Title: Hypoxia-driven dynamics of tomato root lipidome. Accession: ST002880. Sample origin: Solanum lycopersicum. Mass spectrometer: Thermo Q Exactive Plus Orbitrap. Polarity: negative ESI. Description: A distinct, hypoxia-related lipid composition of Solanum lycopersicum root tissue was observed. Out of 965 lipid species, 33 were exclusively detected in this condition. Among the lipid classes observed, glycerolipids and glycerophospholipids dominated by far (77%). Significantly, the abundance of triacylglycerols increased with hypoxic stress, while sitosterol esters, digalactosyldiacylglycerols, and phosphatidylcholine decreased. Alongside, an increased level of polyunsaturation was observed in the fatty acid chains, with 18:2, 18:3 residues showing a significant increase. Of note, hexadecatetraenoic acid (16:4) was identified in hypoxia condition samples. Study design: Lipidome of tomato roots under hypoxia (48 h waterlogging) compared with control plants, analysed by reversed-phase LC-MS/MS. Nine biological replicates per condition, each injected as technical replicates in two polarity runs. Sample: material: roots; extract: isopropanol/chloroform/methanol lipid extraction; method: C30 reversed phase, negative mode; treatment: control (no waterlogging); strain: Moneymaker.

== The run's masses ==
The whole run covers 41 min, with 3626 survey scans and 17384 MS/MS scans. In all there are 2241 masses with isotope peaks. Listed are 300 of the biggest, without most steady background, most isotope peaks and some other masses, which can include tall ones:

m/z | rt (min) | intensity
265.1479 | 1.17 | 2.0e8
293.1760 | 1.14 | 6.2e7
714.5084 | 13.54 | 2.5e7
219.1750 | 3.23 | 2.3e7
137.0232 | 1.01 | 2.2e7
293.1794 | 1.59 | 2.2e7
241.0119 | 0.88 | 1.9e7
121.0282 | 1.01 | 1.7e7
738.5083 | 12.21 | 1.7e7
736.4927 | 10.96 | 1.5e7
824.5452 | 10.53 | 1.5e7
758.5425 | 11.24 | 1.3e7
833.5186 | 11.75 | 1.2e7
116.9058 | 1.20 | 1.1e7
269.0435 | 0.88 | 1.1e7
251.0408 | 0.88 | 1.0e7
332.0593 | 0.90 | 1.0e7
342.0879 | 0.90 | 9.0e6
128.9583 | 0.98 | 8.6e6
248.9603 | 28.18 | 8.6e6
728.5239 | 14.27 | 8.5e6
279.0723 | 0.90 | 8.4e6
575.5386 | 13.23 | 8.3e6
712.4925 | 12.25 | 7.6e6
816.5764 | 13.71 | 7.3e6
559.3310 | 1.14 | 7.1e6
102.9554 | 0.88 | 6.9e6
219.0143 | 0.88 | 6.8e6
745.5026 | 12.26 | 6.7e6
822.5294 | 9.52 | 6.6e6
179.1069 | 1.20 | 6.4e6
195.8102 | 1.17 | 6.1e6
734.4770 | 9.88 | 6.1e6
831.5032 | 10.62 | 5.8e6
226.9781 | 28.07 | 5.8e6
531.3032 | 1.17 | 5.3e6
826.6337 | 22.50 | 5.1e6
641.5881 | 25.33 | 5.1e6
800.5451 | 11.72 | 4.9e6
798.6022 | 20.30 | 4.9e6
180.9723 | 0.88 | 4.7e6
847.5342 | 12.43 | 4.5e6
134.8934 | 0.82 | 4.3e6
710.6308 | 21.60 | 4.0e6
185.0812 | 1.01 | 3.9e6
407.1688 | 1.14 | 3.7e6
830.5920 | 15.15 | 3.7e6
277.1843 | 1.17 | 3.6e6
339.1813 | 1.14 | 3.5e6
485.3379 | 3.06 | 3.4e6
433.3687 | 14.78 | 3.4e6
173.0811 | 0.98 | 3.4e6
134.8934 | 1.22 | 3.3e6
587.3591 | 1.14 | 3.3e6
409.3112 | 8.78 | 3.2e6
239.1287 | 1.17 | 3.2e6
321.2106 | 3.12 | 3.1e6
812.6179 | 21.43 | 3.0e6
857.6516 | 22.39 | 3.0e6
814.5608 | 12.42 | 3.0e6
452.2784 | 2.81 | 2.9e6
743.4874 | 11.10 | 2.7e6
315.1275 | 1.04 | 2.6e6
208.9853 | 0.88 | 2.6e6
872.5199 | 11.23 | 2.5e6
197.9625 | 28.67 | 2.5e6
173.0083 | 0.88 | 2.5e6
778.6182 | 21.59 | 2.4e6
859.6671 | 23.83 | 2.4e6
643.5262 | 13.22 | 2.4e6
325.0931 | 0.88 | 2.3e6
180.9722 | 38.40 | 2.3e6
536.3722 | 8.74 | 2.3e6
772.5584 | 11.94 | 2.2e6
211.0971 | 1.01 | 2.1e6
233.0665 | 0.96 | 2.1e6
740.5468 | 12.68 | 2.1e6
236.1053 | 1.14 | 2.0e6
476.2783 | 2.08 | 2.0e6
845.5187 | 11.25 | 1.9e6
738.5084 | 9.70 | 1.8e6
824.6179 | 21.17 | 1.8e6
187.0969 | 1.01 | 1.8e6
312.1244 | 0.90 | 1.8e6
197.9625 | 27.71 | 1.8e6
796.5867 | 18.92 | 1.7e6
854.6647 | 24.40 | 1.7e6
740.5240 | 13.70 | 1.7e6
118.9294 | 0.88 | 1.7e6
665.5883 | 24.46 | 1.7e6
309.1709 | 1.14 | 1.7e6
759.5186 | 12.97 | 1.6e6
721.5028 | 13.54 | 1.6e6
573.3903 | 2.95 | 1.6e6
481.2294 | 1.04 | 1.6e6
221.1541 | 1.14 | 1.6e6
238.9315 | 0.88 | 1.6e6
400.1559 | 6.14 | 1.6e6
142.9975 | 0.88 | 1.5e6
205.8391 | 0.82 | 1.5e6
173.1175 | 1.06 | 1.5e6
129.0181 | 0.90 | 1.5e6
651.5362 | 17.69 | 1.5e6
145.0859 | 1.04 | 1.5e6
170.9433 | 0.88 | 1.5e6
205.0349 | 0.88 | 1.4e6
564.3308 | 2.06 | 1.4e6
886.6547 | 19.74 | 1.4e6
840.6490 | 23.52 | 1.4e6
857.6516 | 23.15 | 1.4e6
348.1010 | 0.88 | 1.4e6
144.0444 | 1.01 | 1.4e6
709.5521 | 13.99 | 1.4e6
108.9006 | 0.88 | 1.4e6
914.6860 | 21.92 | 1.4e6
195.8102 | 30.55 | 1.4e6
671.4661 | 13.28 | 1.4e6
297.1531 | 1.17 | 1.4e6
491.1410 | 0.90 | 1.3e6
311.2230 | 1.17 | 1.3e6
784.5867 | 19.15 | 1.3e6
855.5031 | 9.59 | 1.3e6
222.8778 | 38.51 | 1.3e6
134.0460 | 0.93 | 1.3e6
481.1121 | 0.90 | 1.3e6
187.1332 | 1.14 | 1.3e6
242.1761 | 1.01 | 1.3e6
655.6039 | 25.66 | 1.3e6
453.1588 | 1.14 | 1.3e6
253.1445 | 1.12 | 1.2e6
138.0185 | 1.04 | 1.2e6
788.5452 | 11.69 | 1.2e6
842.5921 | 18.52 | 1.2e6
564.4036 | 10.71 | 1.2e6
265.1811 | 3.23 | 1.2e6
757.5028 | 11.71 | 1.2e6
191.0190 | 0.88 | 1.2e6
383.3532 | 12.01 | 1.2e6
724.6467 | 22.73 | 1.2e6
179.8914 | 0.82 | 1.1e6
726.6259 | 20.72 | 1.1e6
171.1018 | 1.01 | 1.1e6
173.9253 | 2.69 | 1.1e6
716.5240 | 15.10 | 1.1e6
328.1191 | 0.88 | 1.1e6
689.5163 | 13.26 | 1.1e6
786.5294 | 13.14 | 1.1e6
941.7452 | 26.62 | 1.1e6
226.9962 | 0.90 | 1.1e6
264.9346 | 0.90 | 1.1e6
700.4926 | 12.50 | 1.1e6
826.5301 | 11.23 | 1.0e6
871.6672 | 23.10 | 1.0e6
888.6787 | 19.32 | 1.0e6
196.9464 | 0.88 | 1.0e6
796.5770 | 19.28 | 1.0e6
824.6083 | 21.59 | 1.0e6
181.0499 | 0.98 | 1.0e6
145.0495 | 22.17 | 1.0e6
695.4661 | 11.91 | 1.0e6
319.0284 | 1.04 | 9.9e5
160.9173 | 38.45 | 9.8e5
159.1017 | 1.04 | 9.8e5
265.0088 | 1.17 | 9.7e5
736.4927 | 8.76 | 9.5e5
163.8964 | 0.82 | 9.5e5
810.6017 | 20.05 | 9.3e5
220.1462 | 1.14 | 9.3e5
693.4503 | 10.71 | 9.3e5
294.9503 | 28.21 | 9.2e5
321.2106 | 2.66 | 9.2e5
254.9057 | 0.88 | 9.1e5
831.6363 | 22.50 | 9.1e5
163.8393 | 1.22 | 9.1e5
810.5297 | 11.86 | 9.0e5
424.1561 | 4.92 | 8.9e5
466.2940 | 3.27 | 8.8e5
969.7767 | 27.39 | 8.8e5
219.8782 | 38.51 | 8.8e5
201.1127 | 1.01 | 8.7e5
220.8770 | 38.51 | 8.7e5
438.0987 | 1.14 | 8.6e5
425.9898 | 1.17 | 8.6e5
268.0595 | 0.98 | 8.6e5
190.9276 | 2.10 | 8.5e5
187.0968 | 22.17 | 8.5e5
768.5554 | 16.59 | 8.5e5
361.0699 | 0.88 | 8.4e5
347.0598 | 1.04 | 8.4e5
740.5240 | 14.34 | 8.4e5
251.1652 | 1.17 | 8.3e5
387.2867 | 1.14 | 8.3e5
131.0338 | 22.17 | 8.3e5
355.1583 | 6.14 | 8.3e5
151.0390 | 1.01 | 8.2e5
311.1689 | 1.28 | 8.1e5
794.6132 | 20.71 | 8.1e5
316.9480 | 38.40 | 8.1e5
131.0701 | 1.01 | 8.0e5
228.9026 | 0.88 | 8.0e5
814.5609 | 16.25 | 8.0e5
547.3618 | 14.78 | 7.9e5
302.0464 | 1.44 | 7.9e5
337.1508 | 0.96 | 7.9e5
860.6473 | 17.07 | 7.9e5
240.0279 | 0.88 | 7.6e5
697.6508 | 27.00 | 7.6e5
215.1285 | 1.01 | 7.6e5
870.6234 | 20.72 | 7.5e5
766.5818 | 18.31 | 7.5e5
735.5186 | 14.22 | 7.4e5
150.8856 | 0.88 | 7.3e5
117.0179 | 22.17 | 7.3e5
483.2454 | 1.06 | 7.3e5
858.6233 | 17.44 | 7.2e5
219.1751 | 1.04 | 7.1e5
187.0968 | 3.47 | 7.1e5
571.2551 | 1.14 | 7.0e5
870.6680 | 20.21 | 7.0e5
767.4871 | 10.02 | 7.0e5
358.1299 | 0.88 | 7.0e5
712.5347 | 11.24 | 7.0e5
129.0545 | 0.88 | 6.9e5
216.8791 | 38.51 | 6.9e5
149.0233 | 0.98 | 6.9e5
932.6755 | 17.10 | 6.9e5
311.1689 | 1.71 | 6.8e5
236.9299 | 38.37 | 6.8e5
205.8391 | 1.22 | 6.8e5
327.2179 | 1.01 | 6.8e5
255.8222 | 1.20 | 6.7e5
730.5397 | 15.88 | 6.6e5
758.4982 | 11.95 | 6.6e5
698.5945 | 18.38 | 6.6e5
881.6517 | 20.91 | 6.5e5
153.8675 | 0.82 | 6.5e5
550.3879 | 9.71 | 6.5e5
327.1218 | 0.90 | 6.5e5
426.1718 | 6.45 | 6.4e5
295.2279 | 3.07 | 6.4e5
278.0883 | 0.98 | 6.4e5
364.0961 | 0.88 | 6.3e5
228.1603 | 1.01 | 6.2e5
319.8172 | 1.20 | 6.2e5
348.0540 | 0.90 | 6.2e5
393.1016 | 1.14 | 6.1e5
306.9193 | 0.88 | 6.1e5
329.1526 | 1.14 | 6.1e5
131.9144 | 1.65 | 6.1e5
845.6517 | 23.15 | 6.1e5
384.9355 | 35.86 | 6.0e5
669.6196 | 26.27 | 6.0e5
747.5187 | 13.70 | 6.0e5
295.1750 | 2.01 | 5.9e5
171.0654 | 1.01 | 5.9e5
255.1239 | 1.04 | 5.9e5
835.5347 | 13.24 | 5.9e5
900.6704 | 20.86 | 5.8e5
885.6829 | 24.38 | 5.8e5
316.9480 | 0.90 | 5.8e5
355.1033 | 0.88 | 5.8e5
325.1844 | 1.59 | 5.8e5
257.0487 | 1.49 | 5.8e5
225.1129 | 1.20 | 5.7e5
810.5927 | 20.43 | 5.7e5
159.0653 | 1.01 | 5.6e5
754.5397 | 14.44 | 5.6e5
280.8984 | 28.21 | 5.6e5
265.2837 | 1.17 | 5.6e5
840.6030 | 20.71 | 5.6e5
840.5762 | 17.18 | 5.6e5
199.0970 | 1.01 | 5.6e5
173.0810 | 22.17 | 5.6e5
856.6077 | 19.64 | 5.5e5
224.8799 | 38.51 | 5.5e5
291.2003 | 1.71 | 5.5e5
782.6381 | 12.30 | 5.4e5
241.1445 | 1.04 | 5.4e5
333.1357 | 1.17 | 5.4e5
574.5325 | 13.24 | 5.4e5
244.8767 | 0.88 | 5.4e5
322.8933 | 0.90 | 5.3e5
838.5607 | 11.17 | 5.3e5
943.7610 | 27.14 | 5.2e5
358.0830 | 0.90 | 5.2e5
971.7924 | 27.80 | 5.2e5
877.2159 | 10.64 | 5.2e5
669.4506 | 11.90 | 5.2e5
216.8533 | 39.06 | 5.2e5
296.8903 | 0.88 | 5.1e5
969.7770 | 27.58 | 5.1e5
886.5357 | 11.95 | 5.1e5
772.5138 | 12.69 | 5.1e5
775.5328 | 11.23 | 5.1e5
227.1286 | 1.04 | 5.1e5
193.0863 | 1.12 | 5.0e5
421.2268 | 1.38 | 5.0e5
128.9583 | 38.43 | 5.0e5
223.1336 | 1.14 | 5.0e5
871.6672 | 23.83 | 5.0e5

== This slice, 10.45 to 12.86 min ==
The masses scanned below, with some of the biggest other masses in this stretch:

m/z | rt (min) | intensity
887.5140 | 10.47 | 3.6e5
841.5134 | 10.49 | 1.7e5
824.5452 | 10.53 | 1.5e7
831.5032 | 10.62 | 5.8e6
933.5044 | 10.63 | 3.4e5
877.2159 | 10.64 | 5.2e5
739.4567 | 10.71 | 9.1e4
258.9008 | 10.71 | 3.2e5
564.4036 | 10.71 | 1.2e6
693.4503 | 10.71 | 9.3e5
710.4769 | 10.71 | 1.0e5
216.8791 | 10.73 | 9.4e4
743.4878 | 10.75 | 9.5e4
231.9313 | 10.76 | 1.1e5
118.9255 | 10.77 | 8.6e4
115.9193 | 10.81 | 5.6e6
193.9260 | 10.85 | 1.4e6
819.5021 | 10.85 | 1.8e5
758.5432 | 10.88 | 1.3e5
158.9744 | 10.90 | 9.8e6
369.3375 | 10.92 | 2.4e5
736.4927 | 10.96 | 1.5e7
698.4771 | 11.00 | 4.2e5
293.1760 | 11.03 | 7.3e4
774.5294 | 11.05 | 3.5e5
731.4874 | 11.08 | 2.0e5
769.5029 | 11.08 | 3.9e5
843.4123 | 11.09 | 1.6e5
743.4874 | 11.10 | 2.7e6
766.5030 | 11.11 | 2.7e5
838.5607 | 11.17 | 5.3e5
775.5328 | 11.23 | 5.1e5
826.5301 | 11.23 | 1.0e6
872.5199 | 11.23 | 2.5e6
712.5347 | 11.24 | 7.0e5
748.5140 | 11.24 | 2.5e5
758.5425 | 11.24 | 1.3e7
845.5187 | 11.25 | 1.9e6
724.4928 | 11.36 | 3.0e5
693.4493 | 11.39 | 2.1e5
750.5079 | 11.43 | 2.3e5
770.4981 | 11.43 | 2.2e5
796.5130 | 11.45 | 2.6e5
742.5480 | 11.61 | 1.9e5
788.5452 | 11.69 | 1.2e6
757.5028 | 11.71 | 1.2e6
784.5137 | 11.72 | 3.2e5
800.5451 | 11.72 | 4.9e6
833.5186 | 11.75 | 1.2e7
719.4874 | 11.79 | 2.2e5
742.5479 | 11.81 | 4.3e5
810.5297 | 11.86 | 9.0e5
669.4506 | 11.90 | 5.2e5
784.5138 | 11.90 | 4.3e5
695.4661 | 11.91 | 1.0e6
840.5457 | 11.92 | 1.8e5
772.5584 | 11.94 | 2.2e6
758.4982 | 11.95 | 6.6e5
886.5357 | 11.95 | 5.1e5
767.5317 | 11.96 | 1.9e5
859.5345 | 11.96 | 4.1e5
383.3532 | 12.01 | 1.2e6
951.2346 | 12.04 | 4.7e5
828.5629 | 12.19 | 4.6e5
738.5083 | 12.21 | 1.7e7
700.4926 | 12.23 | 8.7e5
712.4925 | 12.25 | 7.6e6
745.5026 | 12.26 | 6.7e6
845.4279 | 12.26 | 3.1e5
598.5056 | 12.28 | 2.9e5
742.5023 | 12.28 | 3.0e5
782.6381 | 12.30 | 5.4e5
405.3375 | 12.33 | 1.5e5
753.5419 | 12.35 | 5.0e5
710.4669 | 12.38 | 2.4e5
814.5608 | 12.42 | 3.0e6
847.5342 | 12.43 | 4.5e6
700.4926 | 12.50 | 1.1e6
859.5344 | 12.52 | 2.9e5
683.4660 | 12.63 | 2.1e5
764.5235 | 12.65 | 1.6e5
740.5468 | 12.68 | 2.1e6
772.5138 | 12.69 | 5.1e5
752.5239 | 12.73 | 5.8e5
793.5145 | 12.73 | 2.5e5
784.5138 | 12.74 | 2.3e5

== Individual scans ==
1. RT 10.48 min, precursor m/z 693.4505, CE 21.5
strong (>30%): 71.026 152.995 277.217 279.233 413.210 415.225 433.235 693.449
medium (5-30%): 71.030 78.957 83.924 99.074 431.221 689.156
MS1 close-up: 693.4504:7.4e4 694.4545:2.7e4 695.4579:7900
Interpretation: Fragments are those of a phosphatidic acid. Mass fits PA 18:2_18:3, C39H67O8P, as [M-H]-.
Peaks:
- 693.449: precursor
- 433.235: C21H38O7P-
- 431.221: C21H36O7P-
- 415.225: C21H36O6P-
- 413.210: C21H34O6P-
- 279.233: C18H31O2-
- 277.217: C18H29O2-

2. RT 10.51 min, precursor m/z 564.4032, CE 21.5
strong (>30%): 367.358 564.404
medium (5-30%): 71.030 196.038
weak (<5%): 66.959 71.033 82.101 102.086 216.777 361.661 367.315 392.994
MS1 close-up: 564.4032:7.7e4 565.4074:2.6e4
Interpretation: Fragments are those of a lysophosphatidylethanolamine. Mass fits LPE 24:0, C29H60NO7P, as [M-H]-. Branching and the place of the chain on the backbone are not determined.
Peaks:
- 564.404: precursor
- 367.358: C24H47O2-
- 196.038: C5H11NO5P-

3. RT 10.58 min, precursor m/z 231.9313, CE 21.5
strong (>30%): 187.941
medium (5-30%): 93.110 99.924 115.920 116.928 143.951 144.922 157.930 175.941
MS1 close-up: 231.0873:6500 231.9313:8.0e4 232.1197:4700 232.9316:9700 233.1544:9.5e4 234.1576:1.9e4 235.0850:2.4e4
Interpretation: Reads as inorganic or metal-containing ion. Confidence 0.80.

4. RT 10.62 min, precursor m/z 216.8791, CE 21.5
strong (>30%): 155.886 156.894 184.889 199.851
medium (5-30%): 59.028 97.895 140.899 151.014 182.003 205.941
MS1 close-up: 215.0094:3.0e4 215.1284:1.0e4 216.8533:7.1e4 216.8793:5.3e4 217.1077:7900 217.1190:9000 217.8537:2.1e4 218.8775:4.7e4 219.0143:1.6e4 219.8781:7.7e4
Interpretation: Reads as inorganic or metal-containing ion. Confidence 0.80. The spectrum may be mixed.

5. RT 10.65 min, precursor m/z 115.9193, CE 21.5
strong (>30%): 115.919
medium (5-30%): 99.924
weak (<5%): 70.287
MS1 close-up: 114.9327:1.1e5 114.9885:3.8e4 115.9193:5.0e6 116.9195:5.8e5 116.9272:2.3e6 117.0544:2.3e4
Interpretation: Reads as inorganic or metal-containing ion. A better scan would help confirm this. Confidence 0.78.

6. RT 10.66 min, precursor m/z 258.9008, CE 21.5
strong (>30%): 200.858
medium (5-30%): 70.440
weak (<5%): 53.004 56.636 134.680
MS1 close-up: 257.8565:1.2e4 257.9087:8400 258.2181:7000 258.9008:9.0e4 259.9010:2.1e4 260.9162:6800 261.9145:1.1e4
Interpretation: Reads as inorganic or metal-containing ion. A better scan would help confirm this. Confidence 0.78.

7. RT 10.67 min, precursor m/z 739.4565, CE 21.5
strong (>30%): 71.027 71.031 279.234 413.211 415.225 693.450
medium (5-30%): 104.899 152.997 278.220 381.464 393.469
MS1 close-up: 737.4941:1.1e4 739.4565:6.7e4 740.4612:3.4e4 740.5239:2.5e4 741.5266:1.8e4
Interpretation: Appears at about the same time as scan 1, and the two masses fit one molecule, C39H67O8P, as [M-H]- there and [M+HCOO]- here. So this ion is probably C40H68O10P-.

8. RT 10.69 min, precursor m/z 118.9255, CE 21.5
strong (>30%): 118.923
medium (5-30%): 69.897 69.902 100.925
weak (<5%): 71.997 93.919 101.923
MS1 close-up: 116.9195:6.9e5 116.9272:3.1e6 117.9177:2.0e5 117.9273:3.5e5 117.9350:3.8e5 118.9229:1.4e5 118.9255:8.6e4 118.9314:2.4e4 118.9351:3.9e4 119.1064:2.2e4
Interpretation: Reads as inorganic or metal-containing ion. Confidence 0.80. The spectrum may be mixed.

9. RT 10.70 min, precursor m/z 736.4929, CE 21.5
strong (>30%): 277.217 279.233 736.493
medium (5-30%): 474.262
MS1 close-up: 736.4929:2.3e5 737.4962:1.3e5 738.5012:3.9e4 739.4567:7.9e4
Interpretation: [M-H]- of PE 18:2_18:3, C41H72NO8P (rule-based lipid annotation). Double-bond positions are not determined.
Peaks:
- 736.493: precursor
- 474.262: C23H41NO7P-
- 279.233: C18H31O2-
- 277.217: C18H29O2-

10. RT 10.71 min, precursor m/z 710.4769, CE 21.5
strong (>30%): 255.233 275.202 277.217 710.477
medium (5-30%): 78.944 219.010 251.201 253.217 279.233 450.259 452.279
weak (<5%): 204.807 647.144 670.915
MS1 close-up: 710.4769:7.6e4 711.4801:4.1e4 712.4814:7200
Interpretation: Ion C39H69NO8P-, likely [M-H]- of C39H70NO8P; structure open. Confidence 0.98.
Peaks:
- 710.477: precursor
- 452.279: C21H43NO7P-
- 279.233: C18H31O2-
- 277.217: C18H29O2-
- 275.202: C18H27O2-
- 255.233: C16H31O2-
- 253.217: C16H29O2-
- 251.201: C16H27O2-

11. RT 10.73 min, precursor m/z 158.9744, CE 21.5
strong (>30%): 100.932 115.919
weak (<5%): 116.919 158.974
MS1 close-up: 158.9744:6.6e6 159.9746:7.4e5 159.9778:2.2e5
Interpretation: Reads as inorganic or metal-containing ion. Confidence 0.80.

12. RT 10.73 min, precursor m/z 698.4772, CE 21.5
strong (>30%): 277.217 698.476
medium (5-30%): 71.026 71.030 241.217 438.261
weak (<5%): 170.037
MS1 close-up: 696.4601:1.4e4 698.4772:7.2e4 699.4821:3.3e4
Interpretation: Best ion formula, uncertain: C38H69NO8P-.
Peaks:
- 698.476: precursor
- 277.217: C18H29O2-
- 241.217: C15H29O2-

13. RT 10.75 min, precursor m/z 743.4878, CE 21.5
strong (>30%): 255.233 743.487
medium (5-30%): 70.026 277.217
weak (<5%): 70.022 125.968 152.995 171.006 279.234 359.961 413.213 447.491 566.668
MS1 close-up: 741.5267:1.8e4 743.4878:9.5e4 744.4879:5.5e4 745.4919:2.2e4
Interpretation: phosphatidylglycerol (or its isomer BMP); PG 16:0_18:3; C40H73O10P; [M-H]-. Double-bond positions are not determined.
Peaks:
- 743.487: precursor
- 279.234: C18H31O2-
- 277.217: C18H29O2-
- 255.233: C16H31O2-
- 171.006: C3H8O6P-
- 152.995: C3H6O5P-

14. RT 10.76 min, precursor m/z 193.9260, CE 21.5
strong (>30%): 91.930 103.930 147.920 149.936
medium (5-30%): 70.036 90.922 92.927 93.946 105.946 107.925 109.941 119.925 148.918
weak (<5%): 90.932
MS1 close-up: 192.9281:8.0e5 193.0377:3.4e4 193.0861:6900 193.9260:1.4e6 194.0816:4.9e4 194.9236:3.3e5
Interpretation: Reads as inorganic or metal-containing ion. Confidence 0.80.

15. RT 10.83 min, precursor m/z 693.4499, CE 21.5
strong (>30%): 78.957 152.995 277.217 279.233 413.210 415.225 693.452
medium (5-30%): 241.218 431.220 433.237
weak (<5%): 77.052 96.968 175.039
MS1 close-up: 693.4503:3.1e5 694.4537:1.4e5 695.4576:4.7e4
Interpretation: Fragments are those of a phosphatidic acid. Mass fits PA 18:2_18:3, C39H67O8P, as [M-H]-.
Peaks:
- 693.452: precursor
- 433.237: C21H38O7P-
- 431.220: C21H36O7P-
- 415.225: C21H36O6P-
- 413.210: C21H34O6P-
- 279.233: C18H31O2-
- 277.217: C18H29O2-
- 241.218: C15H29O2-
- 152.995: C3H6O5P-

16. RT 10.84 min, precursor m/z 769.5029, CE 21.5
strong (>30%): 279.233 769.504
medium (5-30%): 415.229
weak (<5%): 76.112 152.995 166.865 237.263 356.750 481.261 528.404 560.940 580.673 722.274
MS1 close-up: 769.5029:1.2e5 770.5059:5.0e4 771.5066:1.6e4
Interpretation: The fragments point to phosphatidylglycerol (or its isomer BMP): PG 18:2_18:2, C42H75O10P, [M-H]-.
Peaks:
- 769.504: precursor
- 415.229: C28H31O3-
- 279.233: C18H31O2-

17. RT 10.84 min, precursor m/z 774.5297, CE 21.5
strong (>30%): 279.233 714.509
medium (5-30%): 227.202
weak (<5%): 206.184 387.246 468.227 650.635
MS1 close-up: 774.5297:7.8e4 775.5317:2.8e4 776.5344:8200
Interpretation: phosphatidylcholine; PC 14:0_18:2; C40H76NO8P; [M+HCOO]-. Chain lengths come from the fragments; sn-positions and double-bond positions are open.
Peaks:
- 714.509: C39H73NO8P-
- 279.233: C18H31O2-
- 227.202: C14H27O2-

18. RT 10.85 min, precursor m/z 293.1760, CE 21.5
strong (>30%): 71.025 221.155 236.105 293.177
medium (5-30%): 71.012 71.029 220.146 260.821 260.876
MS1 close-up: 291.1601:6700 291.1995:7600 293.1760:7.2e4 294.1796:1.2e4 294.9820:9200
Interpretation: Ion C17H25O4-, likely [M-H]- of C17H26O4; structure open. Confidence 0.97.
Peaks:
- 293.177: precursor
- 236.105: C13H16O4-•
- 221.155: C14H21O2-
- 220.146: C14H20O2-•
Structure candidates for C17H26O4 [M-H]-, most likely first:
- CC(C)(C)C1=CC(O)(CCC(=O)O)C=C(C(C)(C)C)C1=O: 36%
- CCOC(=O)C1=CC(O)(C(C)(C)C)C(=O)C(C(C)(C)C)=C1: 4%
- (3,5-ditert-butyl-4-hydroxyphenyl) 3-hydroxypropanoate, CC(C)(C)c1cc(OC(=O)CCO)cc(C(C)(C)C)c1O: 4%
- something else: 56%

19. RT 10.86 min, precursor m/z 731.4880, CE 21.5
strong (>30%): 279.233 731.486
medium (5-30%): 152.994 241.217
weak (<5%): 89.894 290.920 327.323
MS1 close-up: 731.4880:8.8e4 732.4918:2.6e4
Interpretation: The ion is C39H72O10P-. Confidence 0.97. Class: Glycerophospholipids.
Peaks:
- 731.486: precursor
- 279.233: C18H31O2-
- 241.217: C15H29O2-

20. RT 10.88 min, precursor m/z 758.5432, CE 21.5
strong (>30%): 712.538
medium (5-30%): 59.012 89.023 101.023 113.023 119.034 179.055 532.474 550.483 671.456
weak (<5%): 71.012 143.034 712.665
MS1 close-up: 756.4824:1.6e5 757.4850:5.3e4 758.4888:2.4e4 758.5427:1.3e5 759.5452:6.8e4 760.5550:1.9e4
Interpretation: The ion is C41H76NO11-. Confidence 1.00.
Peaks:
- 712.538: C40H74NO9-
- 550.483: C34H64NO4-
- 532.474: C34H62NO3-

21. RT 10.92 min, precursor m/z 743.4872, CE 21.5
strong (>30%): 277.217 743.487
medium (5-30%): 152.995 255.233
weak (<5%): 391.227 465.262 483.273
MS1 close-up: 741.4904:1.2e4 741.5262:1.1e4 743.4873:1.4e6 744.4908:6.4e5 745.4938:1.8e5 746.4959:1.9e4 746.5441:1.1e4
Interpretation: Level 3: PG 16:0_18:3 | C40H73O10P | [M-H]-. Chain lengths come from the fragments; sn-positions and double-bond positions are open.
Peaks:
- 743.487: precursor
- 483.273: C22H44O9P-
- 465.262: C22H42O8P-
- 277.217: C18H29O2-
- 255.233: C16H31O2-

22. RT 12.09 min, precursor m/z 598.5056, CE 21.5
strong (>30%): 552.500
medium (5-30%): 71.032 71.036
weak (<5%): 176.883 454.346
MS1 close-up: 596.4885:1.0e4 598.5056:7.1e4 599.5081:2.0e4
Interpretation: The ion is C35H68NO6-. Confidence 0.96.
Peaks:
- 552.500: C34H66NO4-

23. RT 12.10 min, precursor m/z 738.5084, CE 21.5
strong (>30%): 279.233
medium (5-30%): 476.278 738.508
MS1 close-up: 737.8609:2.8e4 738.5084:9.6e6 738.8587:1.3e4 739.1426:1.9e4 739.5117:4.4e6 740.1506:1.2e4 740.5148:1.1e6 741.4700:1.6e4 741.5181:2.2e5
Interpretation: Level 3: PE 18:2_18:2 | C41H74NO8P | [M-H]-.
Peaks:
- 738.508: precursor
- 476.278: C23H43NO7P-
- 279.233: C18H31O2-

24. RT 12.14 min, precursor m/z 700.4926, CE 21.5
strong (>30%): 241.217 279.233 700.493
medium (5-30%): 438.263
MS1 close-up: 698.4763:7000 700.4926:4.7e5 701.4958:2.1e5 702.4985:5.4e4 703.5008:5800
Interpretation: Lipid: PE 15:0_18:2 (C38H72NO8P, [M-H]-). Double-bond positions are not determined.
Peaks:
- 700.493: precursor
- 438.263: C20H41NO7P-
- 279.233: C18H31O2-
- 241.217: C15H29O2-

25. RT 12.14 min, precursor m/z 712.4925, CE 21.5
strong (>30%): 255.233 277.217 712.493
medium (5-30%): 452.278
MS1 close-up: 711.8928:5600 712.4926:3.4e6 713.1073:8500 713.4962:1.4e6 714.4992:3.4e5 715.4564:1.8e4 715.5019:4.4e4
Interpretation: Level 3: PE 16:0_18:3 | C39H72NO8P | [M-H]-.
Peaks:
- 712.493: precursor
- 452.278: C21H43NO7P-
- 277.217: C18H29O2-
- 255.233: C16H31O2-

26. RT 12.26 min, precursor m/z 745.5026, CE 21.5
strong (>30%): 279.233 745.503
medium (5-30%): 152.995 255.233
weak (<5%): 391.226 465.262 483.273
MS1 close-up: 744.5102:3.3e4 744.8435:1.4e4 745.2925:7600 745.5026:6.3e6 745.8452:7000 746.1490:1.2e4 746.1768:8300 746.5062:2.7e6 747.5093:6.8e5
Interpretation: Lipid: PG 16:0_18:2 (C40H75O10P, [M-H]-). Chain lengths come from the fragments; sn-positions and double-bond positions are open.
Peaks:
- 745.503: precursor
- 483.273: C22H44O9P-
- 391.226: C19H36O6P-
- 279.233: C18H31O2-
- 255.233: C16H31O2-

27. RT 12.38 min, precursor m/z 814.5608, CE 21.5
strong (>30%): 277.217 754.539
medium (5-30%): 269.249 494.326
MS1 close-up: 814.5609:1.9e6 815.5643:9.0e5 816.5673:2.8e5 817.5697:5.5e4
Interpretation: [M+HCOO]- of PC 17:0_18:3, C43H80NO8P (rule-based lipid annotation).
Peaks:
- 754.539: C42H77NO8P-
- 494.326: C24H49NO7P-
- 277.217: C18H29O2-
- 269.249: C17H33O2-

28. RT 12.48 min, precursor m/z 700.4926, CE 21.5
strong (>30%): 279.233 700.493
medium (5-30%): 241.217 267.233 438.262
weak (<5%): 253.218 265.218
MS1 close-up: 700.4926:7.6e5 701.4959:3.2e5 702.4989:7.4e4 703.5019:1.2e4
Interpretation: Level 3: PE 15:0_18:2 | C38H72NO8P | [M-H]-. Chain lengths come from the fragments; sn-positions and double-bond positions are open.
Peaks:
- 700.493: precursor
- 438.262: C20H41NO7P-
- 279.233: C18H31O2-
- 267.233: C17H31O2-
- 265.218: C17H29O2-
- 253.218: C16H29O2-
- 241.217: C15H29O2-

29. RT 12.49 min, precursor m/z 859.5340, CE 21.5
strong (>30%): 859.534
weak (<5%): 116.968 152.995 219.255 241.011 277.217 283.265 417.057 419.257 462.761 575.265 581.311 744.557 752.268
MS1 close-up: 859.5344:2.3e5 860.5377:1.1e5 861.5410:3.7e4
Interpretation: phosphatidylinositol; PI 18:0_18:3; C45H81O13P; [M-H]-. Chain lengths come from the fragments; sn-positions and double-bond positions are open.
Peaks:
- 859.534: precursor
- 419.257: C21H40O6P-
- 277.217: C18H29O2-
- 241.011: C6H10O8P-

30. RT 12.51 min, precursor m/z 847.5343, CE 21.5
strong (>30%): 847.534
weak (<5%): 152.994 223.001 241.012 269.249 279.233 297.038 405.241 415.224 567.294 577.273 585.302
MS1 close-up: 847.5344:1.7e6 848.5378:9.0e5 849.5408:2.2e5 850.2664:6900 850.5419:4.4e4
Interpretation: Fragments are those of a phosphatidylinositol. Mass fits PI 17:0_18:2, C44H81O13P, as [M-H]-. Chain lengths come from the fragments; sn-positions and double-bond positions are open.
Peaks:
- 847.534: precursor
- 567.294: C26H48O11P-
- 415.224: C21H36O6P-
- 405.241: C20H38O6P-
- 297.038: C9H14O9P-
- 279.233: C18H31O2-
- 269.249: C17H33O2-
- 241.012: C6H10O8P-
- 223.001: C6H8O7P-

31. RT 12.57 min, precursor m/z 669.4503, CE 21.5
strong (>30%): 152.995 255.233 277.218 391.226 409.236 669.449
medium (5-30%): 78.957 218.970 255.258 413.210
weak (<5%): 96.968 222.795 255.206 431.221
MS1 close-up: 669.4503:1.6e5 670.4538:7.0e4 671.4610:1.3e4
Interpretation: Level 3: PA 16:0_18:3 | C37H67O8P | [M-H]-. Double-bond positions are not determined.
Peaks:
- 669.449: precursor
- 431.221: C21H36O7P-
- 413.210: C21H34O6P-
- 409.236: C19H38O7P-
- 391.226: C19H36O6P-
- 277.218: C18H29O2-
- 255.233: C16H31O2-
- 218.970: C6H4O7P-

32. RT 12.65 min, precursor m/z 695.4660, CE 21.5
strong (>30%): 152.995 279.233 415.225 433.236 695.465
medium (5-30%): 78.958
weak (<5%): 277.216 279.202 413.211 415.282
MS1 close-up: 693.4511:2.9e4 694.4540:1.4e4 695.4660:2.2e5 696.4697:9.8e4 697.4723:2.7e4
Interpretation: PA 18:2_18:2, C39H69O8P, [M-H]-; phosphatidic acid by its class-specific fragments.
Peaks:
- 695.465: precursor
- 433.236: C21H38O7P-
- 415.225: C21H36O6P-
- 279.233: C18H31O2-

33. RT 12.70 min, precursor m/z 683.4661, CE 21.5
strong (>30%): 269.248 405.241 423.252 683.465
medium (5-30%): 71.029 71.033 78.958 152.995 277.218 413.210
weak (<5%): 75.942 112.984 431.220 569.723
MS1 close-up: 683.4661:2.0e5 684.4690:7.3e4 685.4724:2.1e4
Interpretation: Level 3: PA 17:0_18:3 | C38H69O8P | [M-H]-. Double-bond positions are not determined.
Peaks:
- 683.465: precursor
- 431.220: C21H36O7P-
- 423.252: C20H40O7P-
- 413.210: C21H34O6P-
- 405.241: C20H38O6P-
- 277.218: C18H29O2-
- 269.248: C17H33O2-

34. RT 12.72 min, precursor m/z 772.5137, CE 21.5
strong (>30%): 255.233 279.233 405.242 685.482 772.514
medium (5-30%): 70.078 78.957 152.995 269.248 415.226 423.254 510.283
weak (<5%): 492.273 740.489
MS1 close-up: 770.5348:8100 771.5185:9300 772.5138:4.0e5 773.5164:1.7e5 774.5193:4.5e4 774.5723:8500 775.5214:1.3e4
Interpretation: The fragments point to phosphatidylserine: PS 17:0_18:2, C41H76NO10P, [M-H]-. Chain lengths come from the fragments; sn-positions and double-bond positions are open.
Peaks:
- 772.514: precursor
- 740.489: C40H71NO9P-
- 685.482: C38H70O8P-
- 510.283: C23H45NO9P-
- 423.254: C27H35O4-
- 415.226: C21H36O6P-
- 405.242: C20H38O6P-
- 279.233: C18H31O2-
- 269.248: C17H33O2-
- 255.233: C16H31O2-

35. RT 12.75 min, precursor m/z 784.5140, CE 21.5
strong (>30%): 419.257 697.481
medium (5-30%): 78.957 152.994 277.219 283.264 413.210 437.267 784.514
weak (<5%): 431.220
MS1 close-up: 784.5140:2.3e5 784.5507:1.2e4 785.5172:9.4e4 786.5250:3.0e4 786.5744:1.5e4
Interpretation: The fragments point to phosphatidylserine: PS 18:0_18:3, C42H76NO10P, [M-H]-. Chain lengths come from the fragments; sn-positions and double-bond positions are open.
Peaks:
- 784.514: precursor
- 697.481: C39H70O8P-
- 437.267: C21H42O7P-
- 419.257: C21H40O6P-
- 413.210: C21H34O6P-
- 283.264: C18H35O2-

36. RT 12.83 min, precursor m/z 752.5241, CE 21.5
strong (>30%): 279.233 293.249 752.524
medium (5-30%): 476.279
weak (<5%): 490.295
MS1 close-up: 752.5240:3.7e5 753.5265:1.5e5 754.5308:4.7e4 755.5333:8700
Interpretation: Level 3: PE 18:2_19:2 | C42H76NO8P | [M-H]-. Double-bond positions are not determined.
Peaks:
- 752.524: precursor
- 476.279: C23H43NO7P-
- 293.249: C19H33O2-
- 279.233: C18H31O2-

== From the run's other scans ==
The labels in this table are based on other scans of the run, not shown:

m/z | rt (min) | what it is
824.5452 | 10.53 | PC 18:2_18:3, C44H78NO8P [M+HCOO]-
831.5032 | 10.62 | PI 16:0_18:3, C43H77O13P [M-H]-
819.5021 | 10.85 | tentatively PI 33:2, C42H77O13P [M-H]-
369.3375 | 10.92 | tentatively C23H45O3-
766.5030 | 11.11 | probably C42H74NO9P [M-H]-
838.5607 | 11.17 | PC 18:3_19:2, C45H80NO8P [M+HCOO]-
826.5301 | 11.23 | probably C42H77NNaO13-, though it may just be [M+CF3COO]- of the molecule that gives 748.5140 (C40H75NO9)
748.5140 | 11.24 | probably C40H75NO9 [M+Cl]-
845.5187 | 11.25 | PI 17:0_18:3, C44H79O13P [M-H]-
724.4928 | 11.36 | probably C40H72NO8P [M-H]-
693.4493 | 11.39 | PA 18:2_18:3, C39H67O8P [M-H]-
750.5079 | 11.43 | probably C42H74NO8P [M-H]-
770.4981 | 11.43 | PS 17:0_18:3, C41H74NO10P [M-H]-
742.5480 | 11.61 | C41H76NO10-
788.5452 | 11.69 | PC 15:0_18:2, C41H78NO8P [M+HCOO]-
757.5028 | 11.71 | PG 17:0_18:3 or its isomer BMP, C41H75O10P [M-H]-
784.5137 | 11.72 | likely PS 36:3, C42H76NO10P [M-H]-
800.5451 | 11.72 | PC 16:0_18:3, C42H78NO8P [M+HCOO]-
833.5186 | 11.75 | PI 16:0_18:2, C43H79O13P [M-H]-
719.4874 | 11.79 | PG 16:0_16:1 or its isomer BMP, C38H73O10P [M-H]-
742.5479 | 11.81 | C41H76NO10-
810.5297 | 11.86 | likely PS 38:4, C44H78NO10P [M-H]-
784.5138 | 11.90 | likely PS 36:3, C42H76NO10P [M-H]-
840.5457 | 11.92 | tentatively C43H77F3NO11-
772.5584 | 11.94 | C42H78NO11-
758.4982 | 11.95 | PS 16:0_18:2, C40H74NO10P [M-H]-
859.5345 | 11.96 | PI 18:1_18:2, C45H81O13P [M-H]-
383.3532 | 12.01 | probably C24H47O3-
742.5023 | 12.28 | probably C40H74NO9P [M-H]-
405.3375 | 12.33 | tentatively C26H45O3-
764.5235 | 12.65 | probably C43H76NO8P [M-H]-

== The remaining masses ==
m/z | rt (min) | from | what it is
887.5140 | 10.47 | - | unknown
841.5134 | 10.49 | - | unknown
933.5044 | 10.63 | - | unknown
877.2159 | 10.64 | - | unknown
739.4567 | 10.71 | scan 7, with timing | probably [M+HCOO]- of the molecule that gives 693.4503 (PA 18:2_18:3)
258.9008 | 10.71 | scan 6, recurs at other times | probably an inorganic or metal-containing ion (perhaps background, or a peak's tail)
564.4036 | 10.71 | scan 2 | LPE 24:0, C29H60NO7P [M-H]-
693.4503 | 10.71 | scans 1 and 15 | PA 18:2_18:3, C39H67O8P [M-H]-
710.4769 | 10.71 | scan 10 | probably C39H70NO8P [M-H]-
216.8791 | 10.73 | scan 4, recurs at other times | probably an inorganic or metal-containing ion (perhaps background, or a peak's tail)
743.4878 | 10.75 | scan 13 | PG 16:0_18:3 or its isomer BMP, C40H73O10P [M-H]-
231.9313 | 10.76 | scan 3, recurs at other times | probably an inorganic or metal-containing ion (perhaps background, or a peak's tail)
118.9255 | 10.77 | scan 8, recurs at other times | probably an inorganic or metal-containing ion (perhaps background, or a peak's tail)
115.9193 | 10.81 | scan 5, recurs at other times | probably an inorganic or metal-containing ion (perhaps background, or a peak's tail)
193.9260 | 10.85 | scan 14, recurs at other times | probably an inorganic or metal-containing ion (perhaps background, or a peak's tail)
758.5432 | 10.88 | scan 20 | C41H76NO11-
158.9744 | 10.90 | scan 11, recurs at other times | probably an inorganic or metal-containing ion (perhaps background, or a peak's tail)
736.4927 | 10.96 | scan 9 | PE 18:2_18:3, C41H72NO8P [M-H]-
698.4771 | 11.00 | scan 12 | tentatively C38H69NO8P-
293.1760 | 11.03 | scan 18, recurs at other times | probably C17H26O4 [M-H]- (perhaps background, or a peak's tail)
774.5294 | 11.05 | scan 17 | PC 14:0_18:2, C40H76NO8P [M+HCOO]-
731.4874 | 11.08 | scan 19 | C39H72O10P-
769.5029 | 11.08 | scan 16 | PG 18:2_18:2 or its isomer BMP, C42H75O10P [M-H]-
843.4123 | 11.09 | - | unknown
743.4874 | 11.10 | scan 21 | PG 16:0_18:3 or its isomer BMP, C40H73O10P [M-H]-
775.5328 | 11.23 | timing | probably [M+NO3]- of the molecule that gives 748.5140 (C40H75NO9)
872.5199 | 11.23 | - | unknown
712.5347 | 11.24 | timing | probably [M-H]- of the molecule that gives 748.5140 (C40H75NO9)
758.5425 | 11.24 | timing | probably [M+HCOO]- of the molecule that gives 748.5140 (C40H75NO9)
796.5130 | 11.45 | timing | probably [M+HCOO]- of the molecule that gives 750.5079 (C42H74NO8P)
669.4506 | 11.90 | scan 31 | PA 16:0_18:3, C37H67O8P [M-H]-
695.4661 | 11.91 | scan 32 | PA 18:2_18:2, C39H69O8P [M-H]-
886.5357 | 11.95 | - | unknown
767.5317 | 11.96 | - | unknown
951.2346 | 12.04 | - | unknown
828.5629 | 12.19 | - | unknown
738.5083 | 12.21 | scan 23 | PE 18:2_18:2, C41H74NO8P [M-H]-
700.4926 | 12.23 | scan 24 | PE 15:0_18:2, C38H72NO8P [M-H]-
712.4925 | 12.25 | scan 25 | PE 16:0_18:3, C39H72NO8P [M-H]-
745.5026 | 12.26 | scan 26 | PG 16:0_18:2 or its isomer BMP, C40H75O10P [M-H]-
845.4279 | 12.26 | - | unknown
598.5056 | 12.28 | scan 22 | C35H68NO6-
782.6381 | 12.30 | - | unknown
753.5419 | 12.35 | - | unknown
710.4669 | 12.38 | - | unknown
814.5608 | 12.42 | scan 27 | PC 17:0_18:3, C43H80NO8P [M+HCOO]-
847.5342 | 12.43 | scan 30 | PI 17:0_18:2, C44H81O13P [M-H]-
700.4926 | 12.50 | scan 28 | PE 15:0_18:2, C38H72NO8P [M-H]-
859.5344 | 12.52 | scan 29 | PI 18:0_18:3, C45H81O13P [M-H]-
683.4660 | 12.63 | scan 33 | PA 17:0_18:3, C38H69O8P [M-H]-
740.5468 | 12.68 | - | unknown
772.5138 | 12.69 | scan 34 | PS 17:0_18:2, C41H76NO10P [M-H]-
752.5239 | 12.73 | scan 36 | PE 18:2_19:2, C42H76NO8P [M-H]-
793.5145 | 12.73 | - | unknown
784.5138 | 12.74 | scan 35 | PS 18:0_18:3, C42H76NO10P [M-H]-

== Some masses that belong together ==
- At 10.71 min, 2 masses probably come from one molecule, PA 18:2_18:3 (C39H67O8P): 693.4503 [M-H]- and 739.4567 [M+HCOO]-.
- At 11.24 min, 4 masses probably come from one molecule, C40H75NO9: 748.5140 [M+Cl]-, 712.5347 [M-H]-, 758.5425 [M+HCOO]- and 775.5328 [M+NO3]-.
- At 11.43 min, 2 masses probably come from one molecule, C42H74NO8P: 750.5079 [M-H]- and 796.5130 [M+HCOO]-.